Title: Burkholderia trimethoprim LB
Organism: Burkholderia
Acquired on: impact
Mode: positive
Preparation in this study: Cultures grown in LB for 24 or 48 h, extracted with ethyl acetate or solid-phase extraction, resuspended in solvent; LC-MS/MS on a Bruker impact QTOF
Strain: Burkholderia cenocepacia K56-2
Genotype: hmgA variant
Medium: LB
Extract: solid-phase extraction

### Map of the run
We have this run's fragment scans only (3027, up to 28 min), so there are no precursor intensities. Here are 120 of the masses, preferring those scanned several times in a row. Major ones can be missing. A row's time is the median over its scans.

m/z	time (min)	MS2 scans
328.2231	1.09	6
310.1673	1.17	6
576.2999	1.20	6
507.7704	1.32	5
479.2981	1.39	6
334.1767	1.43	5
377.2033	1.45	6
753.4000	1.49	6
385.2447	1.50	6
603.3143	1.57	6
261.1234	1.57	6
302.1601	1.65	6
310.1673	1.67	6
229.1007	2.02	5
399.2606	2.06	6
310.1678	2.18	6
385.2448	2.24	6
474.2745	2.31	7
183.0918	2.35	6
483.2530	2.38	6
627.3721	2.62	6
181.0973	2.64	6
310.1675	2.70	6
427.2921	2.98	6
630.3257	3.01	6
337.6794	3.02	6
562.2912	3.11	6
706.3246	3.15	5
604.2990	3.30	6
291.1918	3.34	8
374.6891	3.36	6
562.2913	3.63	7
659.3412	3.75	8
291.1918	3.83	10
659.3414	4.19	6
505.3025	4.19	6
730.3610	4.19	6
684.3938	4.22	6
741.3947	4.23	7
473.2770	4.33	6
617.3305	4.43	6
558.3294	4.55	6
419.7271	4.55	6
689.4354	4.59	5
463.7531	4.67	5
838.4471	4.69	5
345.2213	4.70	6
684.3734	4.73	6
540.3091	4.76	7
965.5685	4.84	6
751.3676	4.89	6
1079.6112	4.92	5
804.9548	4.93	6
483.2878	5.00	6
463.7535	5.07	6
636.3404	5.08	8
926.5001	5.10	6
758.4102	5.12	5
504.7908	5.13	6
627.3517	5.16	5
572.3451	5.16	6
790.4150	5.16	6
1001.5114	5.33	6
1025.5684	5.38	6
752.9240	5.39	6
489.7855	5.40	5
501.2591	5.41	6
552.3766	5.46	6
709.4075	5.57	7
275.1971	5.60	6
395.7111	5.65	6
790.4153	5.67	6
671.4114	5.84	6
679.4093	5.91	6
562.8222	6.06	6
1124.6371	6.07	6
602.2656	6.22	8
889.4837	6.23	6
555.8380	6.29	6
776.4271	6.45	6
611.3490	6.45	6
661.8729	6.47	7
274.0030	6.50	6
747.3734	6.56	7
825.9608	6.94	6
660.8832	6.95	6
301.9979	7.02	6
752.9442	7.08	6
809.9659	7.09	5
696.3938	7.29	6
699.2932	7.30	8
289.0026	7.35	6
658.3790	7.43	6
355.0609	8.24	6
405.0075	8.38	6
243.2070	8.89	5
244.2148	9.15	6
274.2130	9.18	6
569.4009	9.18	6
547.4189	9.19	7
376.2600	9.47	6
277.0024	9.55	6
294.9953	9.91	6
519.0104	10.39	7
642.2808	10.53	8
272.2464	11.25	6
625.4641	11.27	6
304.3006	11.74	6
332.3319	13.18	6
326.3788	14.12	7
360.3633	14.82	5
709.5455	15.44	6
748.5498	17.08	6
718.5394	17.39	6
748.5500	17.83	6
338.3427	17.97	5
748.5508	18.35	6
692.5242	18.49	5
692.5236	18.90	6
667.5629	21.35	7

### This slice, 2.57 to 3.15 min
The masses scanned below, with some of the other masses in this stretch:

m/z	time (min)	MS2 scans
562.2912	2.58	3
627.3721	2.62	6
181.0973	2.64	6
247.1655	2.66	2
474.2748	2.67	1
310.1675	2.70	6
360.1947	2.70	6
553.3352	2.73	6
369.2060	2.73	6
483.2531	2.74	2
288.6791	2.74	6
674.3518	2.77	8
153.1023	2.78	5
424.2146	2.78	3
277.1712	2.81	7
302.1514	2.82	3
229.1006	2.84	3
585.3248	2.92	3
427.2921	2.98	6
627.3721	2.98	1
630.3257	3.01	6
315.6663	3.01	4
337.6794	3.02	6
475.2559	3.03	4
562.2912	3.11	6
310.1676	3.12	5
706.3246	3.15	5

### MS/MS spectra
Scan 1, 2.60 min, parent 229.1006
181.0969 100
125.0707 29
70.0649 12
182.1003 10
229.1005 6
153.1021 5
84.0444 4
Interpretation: Fragment formulas: 181.0969 C9H13N2O2+, 153.1021 C8H13N2O+, 125.0707 C6H9N2O+, 70.0649 C4H8N+. [M+H]+ of C10H16N2O2S; a weak lead is cyclo(methionylpropyl), CSCCC1NC(=O)C2CCCN2C1=O or something close to it. (p = 0.60)

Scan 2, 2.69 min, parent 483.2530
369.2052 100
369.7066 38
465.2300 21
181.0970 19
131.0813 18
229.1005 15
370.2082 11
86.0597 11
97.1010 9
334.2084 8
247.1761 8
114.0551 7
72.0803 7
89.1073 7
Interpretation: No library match. No formula scored well. Fragments with one fitting formula: 131.0813 C5H11N2O2+, 114.0551 C5H8NO2+, 97.1010 C7H13+, 86.0597 C4H8NO+, 72.0803 C4H10N+.

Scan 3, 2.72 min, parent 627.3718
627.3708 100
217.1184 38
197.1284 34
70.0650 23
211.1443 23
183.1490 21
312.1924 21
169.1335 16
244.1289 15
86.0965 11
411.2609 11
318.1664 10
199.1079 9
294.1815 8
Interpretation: Assigned product ions: 217.1184 C9H17N2O4+, 197.1284 C10H17N2O2+, 70.0650 C4H8N+. [M+H]+ of C29H50N6O9; a weak lead is CCC(C)C(NC(=O)C1CCCN1C(=O)C(N)C(C)C)C(=O)NC(C(=O)N1CCCC1C(=O)NC(C(=O)O)C(C)O)C(C)O or something close to it. (p = 0.52). Class: Polypeptides.
Ranked candidates for C29H50N6O9 [M+H]+: CCC(C)C(NC(=O)C1CCCN1C(=O)C(N)C(C)C)C(=O)NC(C(=O)N1CCCC1C(=O)NC(C(=O)O)C(C)O)C(C)O: 0.12; CC(C)CC(NC(=O)C1CCCN1C(=O)C(N)C(C)C)C(=O)NC(C(=O)N1CCCC1C(=O)NC(C(=O)O)C(C)O)C(C)O (in silico): 0.03; none of these: 0.85

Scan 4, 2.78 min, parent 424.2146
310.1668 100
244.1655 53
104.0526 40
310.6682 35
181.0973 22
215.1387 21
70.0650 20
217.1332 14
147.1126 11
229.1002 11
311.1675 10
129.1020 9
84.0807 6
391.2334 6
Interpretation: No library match. No formula scored well. Fragments with one fitting formula: 147.1126 C6H15N2O2+, 129.1020 C6H13N2O+, 84.0807 C5H10N+, 70.0650 C4H8N+.

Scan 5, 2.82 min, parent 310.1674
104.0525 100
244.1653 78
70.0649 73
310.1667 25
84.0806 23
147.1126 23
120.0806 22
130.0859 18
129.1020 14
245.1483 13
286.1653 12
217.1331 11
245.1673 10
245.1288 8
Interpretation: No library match. No formula scored well. Fragments with one fitting formula: 130.0859 C6H12NO2+, 129.1020 C6H13N2O+, 120.0806 C8H10N+, 84.0806 C5H10N+, 70.0649 C4H8N+.

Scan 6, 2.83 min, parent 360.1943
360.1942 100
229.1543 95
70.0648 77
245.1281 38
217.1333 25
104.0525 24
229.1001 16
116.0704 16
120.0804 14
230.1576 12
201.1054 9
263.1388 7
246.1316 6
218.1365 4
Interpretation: Likely formula C16H29N3O4S ([M+H]+, ion C16H30N3O4S+). (p = 0.78).
Ranked candidates for C16H29N3O4S [M+H]+: Met-Pro-Ile, CCC(C)C(NC(=O)C1CCCN1C(=O)C(N)CCSC)C(=O)O: 0.19; Met-Pro-Leu, CSCCC(N)C(=O)N1CCCC1C(=O)NC(CC(C)C)C(=O)O: 0.08; Met-Ile-Pro, CCC(C)C(NC(=O)C(N)CCSC)C(=O)N1CCCC1C(=O)O: 0.07; Met-Leu-Pro, CSCCC(N)C(=O)NC(CC(C)C)C(=O)N1CCCC1C(=O)O: 0.03; none of these: 0.63

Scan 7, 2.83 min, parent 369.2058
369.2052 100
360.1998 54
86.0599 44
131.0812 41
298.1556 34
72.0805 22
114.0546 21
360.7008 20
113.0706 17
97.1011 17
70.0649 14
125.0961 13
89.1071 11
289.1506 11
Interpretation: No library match. No formula scored well. Fragments with one fitting formula: 131.0812 C5H11N2O2+, 114.0546 C5H8NO2+, 113.0706 C5H9N2O+, 86.0599 C4H8NO+, 72.0805 C4H10N+.

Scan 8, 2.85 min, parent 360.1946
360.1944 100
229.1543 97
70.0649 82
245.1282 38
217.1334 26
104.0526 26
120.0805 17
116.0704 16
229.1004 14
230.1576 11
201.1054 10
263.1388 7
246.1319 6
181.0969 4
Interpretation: Peaks explained: 245.1282 C14H17N2O2+, 229.1543 C11H21N2O3+, 217.1334 C13H17N2O+, 120.0805 C8H10N+, 104.0526 C4H10NS+, 70.0649 C4H8N+. Likely formula C16H29N3O4S ([M+H]+, ion C16H30N3O4S+). (p = 0.78).
Ranked candidates for C16H29N3O4S [M+H]+: Met-Pro-Ile, CCC(C)C(NC(=O)C1CCCN1C(=O)C(N)CCSC)C(=O)O: 0.19; Met-Pro-Leu, CSCCC(N)C(=O)N1CCCC1C(=O)NC(CC(C)C)C(=O)O: 0.08; Met-Ile-Pro, CCC(C)C(NC(=O)C(N)CCSC)C(=O)N1CCCC1C(=O)O: 0.07; Met-Leu-Pro, CSCCC(N)C(=O)NC(CC(C)C)C(=O)N1CCCC1C(=O)O: 0.03; none of these: 0.63

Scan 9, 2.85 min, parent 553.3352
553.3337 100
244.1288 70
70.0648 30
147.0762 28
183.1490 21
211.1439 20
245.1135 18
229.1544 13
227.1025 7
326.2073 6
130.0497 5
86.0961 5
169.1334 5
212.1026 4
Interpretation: Assigned product ions: 244.1288 C10H18N3O4+, 70.0648 C4H8N+. [M+H]+ of C26H44N6O7; a weak lead is CC(C)CC(N)C(=O)N1CCCC1C(=O)NC(C(=O)N1CCCC1C(=O)NC(CCC(N)=O)C(=O)O)C(C)C or something close to it. (p = 0.52)

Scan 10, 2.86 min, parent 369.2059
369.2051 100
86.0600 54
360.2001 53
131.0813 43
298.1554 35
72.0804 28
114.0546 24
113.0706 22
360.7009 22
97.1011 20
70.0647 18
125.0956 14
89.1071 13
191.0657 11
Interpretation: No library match. No formula scored well. Fragments with one fitting formula: 131.0813 C5H11N2O2+, 114.0546 C5H8NO2+, 113.0706 C5H9N2O+, 86.0600 C4H8NO+, 72.0804 C4H10N+.

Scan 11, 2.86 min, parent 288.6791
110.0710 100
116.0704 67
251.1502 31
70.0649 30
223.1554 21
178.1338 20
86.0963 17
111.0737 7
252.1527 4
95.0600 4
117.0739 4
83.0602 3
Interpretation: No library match. No formula scored well. Fragments with one fitting formula: 86.0963 C5H12N+, 70.0649 C4H8N+.

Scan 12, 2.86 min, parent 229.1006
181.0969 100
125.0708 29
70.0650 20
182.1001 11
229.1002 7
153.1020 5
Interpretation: Assigned product ions: 181.0969 C9H13N2O2+, 153.1020 C8H13N2O+, 125.0708 C6H9N2O+, 70.0650 C4H8N+. [M+H]+ of C10H16N2O2S; a weak lead is cyclo(methionylpropyl), CSCCC1NC(=O)C2CCCN2C1=O or something close to it. (p = 0.60)

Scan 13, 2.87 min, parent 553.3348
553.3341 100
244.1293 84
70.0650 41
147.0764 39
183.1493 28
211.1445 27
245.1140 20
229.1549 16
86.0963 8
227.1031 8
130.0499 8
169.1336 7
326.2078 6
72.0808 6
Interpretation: Assigned product ions: 244.1293 C10H18N3O4+, 70.0650 C4H8N+. [M+H]+ of C26H44N6O7; a weak lead is CC(C)CC(N)C(=O)N1CCCC1C(=O)NC(C(=O)N1CCCC1C(=O)NC(CCC(N)=O)C(=O)O)C(C)C or something close to it. (p = 0.53)

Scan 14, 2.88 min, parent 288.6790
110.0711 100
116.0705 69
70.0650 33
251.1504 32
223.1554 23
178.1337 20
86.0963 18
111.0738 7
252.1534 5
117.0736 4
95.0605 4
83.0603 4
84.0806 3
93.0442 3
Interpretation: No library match. No formula scored well. Fragments with one fitting formula: 86.0963 C5H12N+, 70.0650 C4H8N+.

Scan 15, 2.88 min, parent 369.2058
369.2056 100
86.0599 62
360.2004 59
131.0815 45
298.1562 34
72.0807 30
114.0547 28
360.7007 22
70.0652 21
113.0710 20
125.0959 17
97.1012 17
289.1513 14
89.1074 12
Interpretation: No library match. No formula scored well. Fragments with one fitting formula: 131.0815 C5H11N2O2+, 114.0547 C5H8NO2+, 86.0599 C4H8NO+, 72.0807 C4H10N+, 70.0652 C4H8N+.

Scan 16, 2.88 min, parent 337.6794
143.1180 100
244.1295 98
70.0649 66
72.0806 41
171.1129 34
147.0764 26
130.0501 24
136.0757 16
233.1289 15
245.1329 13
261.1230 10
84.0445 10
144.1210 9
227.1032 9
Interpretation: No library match. No formula scored well. Fragments with one fitting formula: 136.0757 C8H10NO+, 130.0501 C5H8NO3+, 84.0445 C4H6NO+, 72.0806 C4H10N+, 70.0649 C4H8N+.

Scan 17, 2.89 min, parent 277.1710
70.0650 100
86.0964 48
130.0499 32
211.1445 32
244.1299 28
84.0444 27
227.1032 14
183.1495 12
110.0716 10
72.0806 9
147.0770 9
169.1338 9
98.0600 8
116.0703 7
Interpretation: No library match. No formula scored well. Fragments with one fitting formula: 169.1338 C9H17N2O+, 86.0964 C5H12N+, 84.0444 C4H6NO+, 72.0806 C4H10N+, 70.0650 C4H8N+.

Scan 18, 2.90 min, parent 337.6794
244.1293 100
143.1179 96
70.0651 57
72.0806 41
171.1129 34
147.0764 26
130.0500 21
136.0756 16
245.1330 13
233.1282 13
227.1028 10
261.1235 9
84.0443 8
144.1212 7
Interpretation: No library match. No formula scored well. Fragments with one fitting formula: 136.0756 C8H10NO+, 130.0500 C5H8NO3+, 84.0443 C4H6NO+, 72.0806 C4H10N+, 70.0651 C4H8N+.

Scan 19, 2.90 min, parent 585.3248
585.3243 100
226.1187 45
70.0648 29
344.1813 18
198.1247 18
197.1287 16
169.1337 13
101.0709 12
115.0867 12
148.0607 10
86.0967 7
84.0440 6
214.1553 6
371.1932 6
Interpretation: Fragments: 344.1813 C15H26N3O6+, 226.1187 C10H16N3O3+, 197.1287 C10H17N2O2+, 169.1337 C9H17N2O+, 101.0709 C4H9N2O+, 70.0648 C4H8N+. [M+H]+ of C26H44N6O9; a weak lead is CC(C)CC(NC(=O)C(CCC(N)=O)NC(=O)C1CCCN1C(=O)C(N)C(C)C)C(=O)NC(CCC(=O)O)C(=O)O or something close to it. (p = 0.52) Class: Polypeptides.

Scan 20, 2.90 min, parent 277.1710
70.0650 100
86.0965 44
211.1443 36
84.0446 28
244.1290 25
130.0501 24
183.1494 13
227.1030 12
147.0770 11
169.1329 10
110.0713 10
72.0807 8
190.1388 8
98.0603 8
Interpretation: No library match. No formula scored well. Fragments with one fitting formula: 98.0603 C5H8NO+, 86.0965 C5H12N+, 84.0446 C4H6NO+, 72.0807 C4H10N+, 70.0650 C4H8N+.

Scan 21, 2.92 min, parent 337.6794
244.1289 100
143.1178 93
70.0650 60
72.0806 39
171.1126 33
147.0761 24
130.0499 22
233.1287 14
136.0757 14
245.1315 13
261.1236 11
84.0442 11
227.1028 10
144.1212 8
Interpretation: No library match. No formula scored well. Fragments with one fitting formula: 136.0757 C8H10NO+, 130.0499 C5H8NO3+, 84.0442 C4H6NO+, 72.0806 C4H10N+, 70.0650 C4H8N+.

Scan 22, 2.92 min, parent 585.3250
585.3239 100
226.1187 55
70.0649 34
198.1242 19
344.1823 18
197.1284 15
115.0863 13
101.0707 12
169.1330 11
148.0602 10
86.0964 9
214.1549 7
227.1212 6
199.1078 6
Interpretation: Fragment formulas: 344.1823 C15H26N3O6+, 226.1187 C10H16N3O3+, 198.1242 C9H16N3O2+, 70.0649 C4H8N+. [M+H]+ of C26H44N6O9; a weak lead is CC(C)CC(NC(=O)C(CCC(N)=O)NC(=O)C1CCCN1C(=O)C(N)C(C)C)C(=O)NC(CCC(=O)O)C(=O)O or something close to it. (p = 0.52) Class: Polypeptides.

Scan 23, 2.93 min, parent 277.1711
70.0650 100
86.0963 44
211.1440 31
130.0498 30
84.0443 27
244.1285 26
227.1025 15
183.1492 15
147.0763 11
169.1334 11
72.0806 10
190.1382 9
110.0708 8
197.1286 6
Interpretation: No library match. No formula scored well. Fragments with one fitting formula: 169.1334 C9H17N2O+, 86.0963 C5H12N+, 84.0443 C4H6NO+, 72.0806 C4H10N+, 70.0650 C4H8N+.

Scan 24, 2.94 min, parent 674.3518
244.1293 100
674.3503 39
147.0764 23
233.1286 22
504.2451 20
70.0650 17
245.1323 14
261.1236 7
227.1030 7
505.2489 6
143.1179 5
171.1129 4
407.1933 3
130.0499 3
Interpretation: [M+H]+ of C32H47N7O9; a weak lead is CC(N)C(=O)NC(C(=O)N1CCCC1C(=O)NC(Cc1ccc(O)cc1)C(=O)N1CCCC1C(=O)NC(CCC(N)=O)C(=O)O)C(C)C or something close to it. (p = 0.51)

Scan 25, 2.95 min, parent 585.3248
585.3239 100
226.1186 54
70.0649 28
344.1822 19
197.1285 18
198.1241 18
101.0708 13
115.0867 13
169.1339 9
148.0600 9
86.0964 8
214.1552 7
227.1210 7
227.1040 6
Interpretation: [M+H]+ of C26H44N6O9; a weak lead is CC(C)CC(NC(=O)C(CCC(N)=O)NC(=O)C1CCCN1C(=O)C(N)C(C)C)C(=O)NC(CCC(=O)O)C(=O)O or something close to it. (p = 0.52) Class: Polypeptides.

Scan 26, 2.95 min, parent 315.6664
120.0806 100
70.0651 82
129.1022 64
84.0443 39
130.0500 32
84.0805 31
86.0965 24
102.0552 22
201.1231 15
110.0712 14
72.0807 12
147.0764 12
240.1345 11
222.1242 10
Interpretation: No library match. No formula scored well. Fragments with one fitting formula: 102.0552 C4H8NO2+, 86.0965 C5H12N+, 84.0805 C5H10N+, 84.0443 C4H6NO+, 70.0651 C4H8N+.

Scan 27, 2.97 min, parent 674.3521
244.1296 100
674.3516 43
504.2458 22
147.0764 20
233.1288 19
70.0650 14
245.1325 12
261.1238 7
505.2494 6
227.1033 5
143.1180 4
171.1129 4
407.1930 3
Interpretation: Assigned product ions: 504.2458 C24H34N5O7+, 233.1288 C13H17N2O2+, 147.0764 C5H11N2O3+. [M+H]+ of C32H47N7O9; a weak lead is CC(N)C(=O)NC(C(=O)N1CCCC1C(=O)NC(Cc1ccc(O)cc1)C(=O)N1CCCC1C(=O)NC(CCC(N)=O)C(=O)O)C(C)C or something close to it. (p = 0.51)

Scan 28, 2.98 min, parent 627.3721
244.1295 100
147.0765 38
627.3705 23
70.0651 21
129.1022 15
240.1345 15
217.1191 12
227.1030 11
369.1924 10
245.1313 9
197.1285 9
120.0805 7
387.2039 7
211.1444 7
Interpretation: [M+H]+ of C29H50N6O9; a weak lead is CCC(C)C(NC(=O)C1CCCN1C(=O)C(N)C(C)C)C(=O)NC(C(=O)N1CCCC1C(=O)NC(C(=O)O)C(C)O)C(C)O or something close to it. (p = 0.51).
Ranked candidates for C29H50N6O9 [M+H]+: CCC(C)C(NC(=O)C1CCCN1C(=O)C(N)C(C)C)C(=O)NC(C(=O)N1CCCC1C(=O)NC(C(=O)O)C(C)O)C(C)O: 0.10; none of these: 0.90

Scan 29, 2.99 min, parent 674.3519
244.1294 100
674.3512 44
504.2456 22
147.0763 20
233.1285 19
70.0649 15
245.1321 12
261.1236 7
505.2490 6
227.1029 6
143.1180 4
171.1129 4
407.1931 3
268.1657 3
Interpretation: [M+H]+ of C32H47N7O9; a weak lead is CC(N)C(=O)NC(C(=O)N1CCCC1C(=O)NC(Cc1ccc(O)cc1)C(=O)N1CCCC1C(=O)NC(CCC(N)=O)C(=O)O)C(C)C or something close to it. (p = 0.51)

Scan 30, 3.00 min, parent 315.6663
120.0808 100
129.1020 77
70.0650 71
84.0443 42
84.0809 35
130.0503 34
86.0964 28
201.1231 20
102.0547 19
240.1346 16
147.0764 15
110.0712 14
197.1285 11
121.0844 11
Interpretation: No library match. No formula scored well. Fragments with one fitting formula: 102.0547 C4H8NO2+, 86.0964 C5H12N+, 84.0809 C5H10N+, 84.0443 C4H6NO+, 70.0650 C4H8N+.

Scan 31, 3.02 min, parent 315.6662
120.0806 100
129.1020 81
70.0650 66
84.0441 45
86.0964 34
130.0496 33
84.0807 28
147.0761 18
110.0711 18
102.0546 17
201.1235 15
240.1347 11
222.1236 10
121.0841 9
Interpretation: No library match. No formula scored well. Fragments with one fitting formula: 110.0711 C5H8N3+, 86.0964 C5H12N+, 84.0807 C5H10N+, 84.0441 C4H6NO+, 70.0650 C4H8N+.

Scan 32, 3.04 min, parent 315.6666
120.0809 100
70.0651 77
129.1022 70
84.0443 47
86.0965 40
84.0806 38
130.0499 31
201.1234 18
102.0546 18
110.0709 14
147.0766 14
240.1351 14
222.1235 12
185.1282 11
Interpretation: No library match. No formula scored well. Fragments with one fitting formula: 102.0546 C4H8NO2+, 86.0965 C5H12N+, 84.0806 C5H10N+, 84.0443 C4H6NO+, 70.0651 C4H8N+.

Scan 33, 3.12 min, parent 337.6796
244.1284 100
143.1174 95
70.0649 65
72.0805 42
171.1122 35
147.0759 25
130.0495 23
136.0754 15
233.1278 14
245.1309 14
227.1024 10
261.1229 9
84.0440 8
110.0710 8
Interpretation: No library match. No formula scored well. Fragments with one fitting formula: 136.0754 C8H10NO+, 130.0495 C5H8NO3+, 84.0440 C4H6NO+, 72.0805 C4H10N+, 70.0649 C4H8N+.

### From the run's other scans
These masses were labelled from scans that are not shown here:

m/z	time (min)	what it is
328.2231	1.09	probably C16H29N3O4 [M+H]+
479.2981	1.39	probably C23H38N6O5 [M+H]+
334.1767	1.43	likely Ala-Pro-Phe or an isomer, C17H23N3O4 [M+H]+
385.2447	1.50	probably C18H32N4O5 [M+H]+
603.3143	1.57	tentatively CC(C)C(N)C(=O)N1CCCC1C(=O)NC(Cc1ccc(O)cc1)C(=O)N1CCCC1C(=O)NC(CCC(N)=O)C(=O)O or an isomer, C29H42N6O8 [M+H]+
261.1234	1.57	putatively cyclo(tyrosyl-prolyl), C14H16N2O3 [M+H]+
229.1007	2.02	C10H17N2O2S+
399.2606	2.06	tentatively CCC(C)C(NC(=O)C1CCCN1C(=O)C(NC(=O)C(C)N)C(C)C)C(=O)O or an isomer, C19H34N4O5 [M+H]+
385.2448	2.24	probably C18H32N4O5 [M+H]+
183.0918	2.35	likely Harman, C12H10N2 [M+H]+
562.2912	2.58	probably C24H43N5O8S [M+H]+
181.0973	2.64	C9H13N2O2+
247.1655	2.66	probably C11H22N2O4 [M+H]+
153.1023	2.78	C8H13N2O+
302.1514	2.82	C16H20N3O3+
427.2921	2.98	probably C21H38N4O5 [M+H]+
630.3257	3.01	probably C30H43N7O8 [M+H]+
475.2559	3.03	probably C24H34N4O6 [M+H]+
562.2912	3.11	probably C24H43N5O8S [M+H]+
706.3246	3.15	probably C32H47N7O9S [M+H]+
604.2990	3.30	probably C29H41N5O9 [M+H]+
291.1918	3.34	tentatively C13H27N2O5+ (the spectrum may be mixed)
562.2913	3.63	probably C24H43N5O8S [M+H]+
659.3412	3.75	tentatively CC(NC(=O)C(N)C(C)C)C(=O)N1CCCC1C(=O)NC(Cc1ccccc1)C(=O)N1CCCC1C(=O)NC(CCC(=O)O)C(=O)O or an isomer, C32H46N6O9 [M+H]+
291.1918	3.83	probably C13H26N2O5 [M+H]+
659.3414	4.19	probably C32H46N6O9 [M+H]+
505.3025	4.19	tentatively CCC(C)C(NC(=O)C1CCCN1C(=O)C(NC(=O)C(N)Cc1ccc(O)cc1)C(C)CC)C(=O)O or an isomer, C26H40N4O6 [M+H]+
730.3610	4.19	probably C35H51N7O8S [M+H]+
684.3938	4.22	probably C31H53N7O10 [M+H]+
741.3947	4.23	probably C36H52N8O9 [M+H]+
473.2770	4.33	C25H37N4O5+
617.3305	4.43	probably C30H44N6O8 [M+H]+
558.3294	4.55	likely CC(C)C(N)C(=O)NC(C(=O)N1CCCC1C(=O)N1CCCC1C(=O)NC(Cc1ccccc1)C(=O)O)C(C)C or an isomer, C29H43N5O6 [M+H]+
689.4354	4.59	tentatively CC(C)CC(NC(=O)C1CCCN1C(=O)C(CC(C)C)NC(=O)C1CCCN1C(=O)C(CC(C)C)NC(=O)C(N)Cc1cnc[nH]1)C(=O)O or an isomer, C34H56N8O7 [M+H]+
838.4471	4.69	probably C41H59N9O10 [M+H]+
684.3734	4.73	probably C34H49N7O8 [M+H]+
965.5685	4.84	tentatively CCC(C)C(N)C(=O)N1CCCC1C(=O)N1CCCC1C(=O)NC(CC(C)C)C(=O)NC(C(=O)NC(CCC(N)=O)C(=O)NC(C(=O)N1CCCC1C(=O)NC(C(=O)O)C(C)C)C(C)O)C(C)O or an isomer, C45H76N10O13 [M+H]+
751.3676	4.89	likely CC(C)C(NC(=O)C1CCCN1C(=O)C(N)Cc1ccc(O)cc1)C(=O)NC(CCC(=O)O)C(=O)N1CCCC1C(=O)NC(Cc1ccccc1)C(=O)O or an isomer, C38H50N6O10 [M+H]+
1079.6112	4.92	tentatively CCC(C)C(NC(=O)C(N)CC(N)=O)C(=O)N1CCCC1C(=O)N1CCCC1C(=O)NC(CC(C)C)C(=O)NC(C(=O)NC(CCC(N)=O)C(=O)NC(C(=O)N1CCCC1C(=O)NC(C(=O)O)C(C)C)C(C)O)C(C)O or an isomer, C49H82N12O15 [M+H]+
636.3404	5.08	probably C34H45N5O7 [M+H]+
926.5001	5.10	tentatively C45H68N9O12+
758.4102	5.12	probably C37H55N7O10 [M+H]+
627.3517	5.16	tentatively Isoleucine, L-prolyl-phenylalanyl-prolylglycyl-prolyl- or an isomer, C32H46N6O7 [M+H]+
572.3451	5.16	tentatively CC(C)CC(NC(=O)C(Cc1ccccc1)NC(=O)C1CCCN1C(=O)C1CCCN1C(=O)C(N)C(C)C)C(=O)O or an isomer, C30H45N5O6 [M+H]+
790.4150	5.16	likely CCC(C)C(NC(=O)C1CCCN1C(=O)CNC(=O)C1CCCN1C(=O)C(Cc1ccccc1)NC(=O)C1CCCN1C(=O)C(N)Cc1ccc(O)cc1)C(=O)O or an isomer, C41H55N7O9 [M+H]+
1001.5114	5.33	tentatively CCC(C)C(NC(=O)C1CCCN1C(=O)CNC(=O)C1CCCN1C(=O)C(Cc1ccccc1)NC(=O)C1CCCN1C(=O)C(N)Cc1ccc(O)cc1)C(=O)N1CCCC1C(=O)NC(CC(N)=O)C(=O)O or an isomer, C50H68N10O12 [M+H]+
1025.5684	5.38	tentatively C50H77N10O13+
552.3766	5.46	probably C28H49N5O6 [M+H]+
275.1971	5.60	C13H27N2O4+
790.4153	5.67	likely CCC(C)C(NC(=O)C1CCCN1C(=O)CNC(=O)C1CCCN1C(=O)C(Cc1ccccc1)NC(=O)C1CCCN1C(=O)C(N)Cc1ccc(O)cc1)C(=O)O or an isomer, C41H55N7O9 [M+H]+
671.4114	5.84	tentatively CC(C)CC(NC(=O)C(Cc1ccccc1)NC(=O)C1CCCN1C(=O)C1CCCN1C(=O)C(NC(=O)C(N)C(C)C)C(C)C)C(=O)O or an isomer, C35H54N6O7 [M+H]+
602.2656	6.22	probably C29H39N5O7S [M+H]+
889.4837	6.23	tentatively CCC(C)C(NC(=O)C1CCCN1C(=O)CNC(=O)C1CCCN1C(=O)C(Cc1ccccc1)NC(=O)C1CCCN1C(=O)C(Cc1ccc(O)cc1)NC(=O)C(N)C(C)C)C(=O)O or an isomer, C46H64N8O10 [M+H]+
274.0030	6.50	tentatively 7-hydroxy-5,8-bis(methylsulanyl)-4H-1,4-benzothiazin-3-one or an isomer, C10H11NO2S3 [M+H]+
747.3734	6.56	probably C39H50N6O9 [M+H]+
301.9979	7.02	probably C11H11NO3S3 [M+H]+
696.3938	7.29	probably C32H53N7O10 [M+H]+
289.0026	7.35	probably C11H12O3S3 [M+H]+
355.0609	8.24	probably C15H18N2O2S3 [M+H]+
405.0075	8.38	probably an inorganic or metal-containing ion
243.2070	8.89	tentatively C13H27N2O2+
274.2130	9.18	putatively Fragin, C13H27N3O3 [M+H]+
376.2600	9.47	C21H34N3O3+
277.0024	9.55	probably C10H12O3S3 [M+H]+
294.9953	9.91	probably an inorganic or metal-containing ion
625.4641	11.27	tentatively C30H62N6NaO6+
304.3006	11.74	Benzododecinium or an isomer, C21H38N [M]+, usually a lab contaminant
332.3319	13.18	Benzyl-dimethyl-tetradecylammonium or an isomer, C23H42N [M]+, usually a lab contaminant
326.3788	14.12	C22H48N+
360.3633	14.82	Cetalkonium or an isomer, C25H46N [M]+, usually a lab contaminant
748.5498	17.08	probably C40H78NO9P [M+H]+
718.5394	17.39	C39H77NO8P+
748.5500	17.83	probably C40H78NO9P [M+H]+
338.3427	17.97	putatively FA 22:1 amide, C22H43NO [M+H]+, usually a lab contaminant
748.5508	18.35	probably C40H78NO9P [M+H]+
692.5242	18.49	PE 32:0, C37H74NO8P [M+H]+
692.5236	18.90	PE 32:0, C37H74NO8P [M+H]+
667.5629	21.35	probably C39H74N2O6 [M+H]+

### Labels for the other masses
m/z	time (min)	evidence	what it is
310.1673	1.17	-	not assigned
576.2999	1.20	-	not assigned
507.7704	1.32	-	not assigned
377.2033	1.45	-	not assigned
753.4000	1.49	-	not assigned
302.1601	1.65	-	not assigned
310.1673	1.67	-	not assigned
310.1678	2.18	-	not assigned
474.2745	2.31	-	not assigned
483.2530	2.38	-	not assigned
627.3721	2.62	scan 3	tentatively CCC(C)C(NC(=O)C1CCCN1C(=O)C(N)C(C)C)C(=O)NC(C(=O)N1CCCC1C(=O)NC(C(=O)O)C(C)O)C(C)O or an isomer, C29H50N6O9 [M+H]+
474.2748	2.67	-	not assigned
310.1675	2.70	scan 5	not assigned
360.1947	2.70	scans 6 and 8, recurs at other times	probably C16H29N3O4S [M+H]+ (perhaps background, or a peak's tail)
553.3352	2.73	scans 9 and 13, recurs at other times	tentatively CC(C)CC(N)C(=O)N1CCCC1C(=O)NC(C(=O)N1CCCC1C(=O)NC(CCC(N)=O)C(=O)O)C(C)C or an isomer, C26H44N6O7 [M+H]+ (perhaps background, or a peak's tail)
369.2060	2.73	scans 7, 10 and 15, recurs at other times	not assigned (perhaps background, or a peak's tail)
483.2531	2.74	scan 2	not assigned
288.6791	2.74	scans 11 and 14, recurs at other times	not assigned (perhaps background, or a peak's tail)
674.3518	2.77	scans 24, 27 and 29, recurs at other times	tentatively CC(N)C(=O)NC(C(=O)N1CCCC1C(=O)NC(Cc1ccc(O)cc1)C(=O)N1CCCC1C(=O)NC(CCC(N)=O)C(=O)O)C(C)C or an isomer, C32H47N7O9 [M+H]+ (perhaps background, or a peak's tail)
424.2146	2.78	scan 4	not assigned
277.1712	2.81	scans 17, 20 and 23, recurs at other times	not assigned (perhaps background, or a peak's tail)
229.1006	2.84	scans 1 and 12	tentatively cyclo(methionylpropyl) or an isomer, C10H16N2O2S [M+H]+
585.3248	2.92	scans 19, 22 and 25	tentatively CC(C)CC(NC(=O)C(CCC(N)=O)NC(=O)C1CCCN1C(=O)C(N)C(C)C)C(=O)NC(CCC(=O)O)C(=O)O or an isomer, C26H44N6O9 [M+H]+
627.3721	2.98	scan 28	tentatively CCC(C)C(NC(=O)C1CCCN1C(=O)C(N)C(C)C)C(=O)NC(C(=O)N1CCCC1C(=O)NC(C(=O)O)C(C)O)C(C)O or an isomer, C29H50N6O9 [M+H]+
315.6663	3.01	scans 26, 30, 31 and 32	not assigned
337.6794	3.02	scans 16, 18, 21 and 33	not assigned
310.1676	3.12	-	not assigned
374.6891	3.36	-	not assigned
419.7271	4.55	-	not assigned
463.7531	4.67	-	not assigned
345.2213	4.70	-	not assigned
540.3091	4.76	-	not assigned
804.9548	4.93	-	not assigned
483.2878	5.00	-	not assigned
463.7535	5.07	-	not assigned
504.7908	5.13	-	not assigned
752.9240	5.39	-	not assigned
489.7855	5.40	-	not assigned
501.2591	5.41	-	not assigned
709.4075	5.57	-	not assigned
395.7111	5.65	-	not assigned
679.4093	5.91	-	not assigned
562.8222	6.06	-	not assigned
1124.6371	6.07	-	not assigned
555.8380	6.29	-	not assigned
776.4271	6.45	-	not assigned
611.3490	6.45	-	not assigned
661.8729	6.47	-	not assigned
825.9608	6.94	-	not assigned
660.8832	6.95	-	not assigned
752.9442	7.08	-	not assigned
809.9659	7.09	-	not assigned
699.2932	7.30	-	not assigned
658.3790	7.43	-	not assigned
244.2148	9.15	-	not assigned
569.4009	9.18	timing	probably [2M+Na]+ of the molecule that gives 274.2130 (putatively Fragin)
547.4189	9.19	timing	probably [2M+H]+ of the molecule that gives 274.2130 (putatively Fragin)
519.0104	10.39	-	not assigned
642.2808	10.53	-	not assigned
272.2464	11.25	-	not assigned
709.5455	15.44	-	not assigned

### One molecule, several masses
- At 9.18 min, 3 masses probably come from one molecule, putatively Fragin (C13H27N3O3): 274.2130 [M+H]+, 547.4189 [2M+H]+ and 569.4009 [2M+Na]+.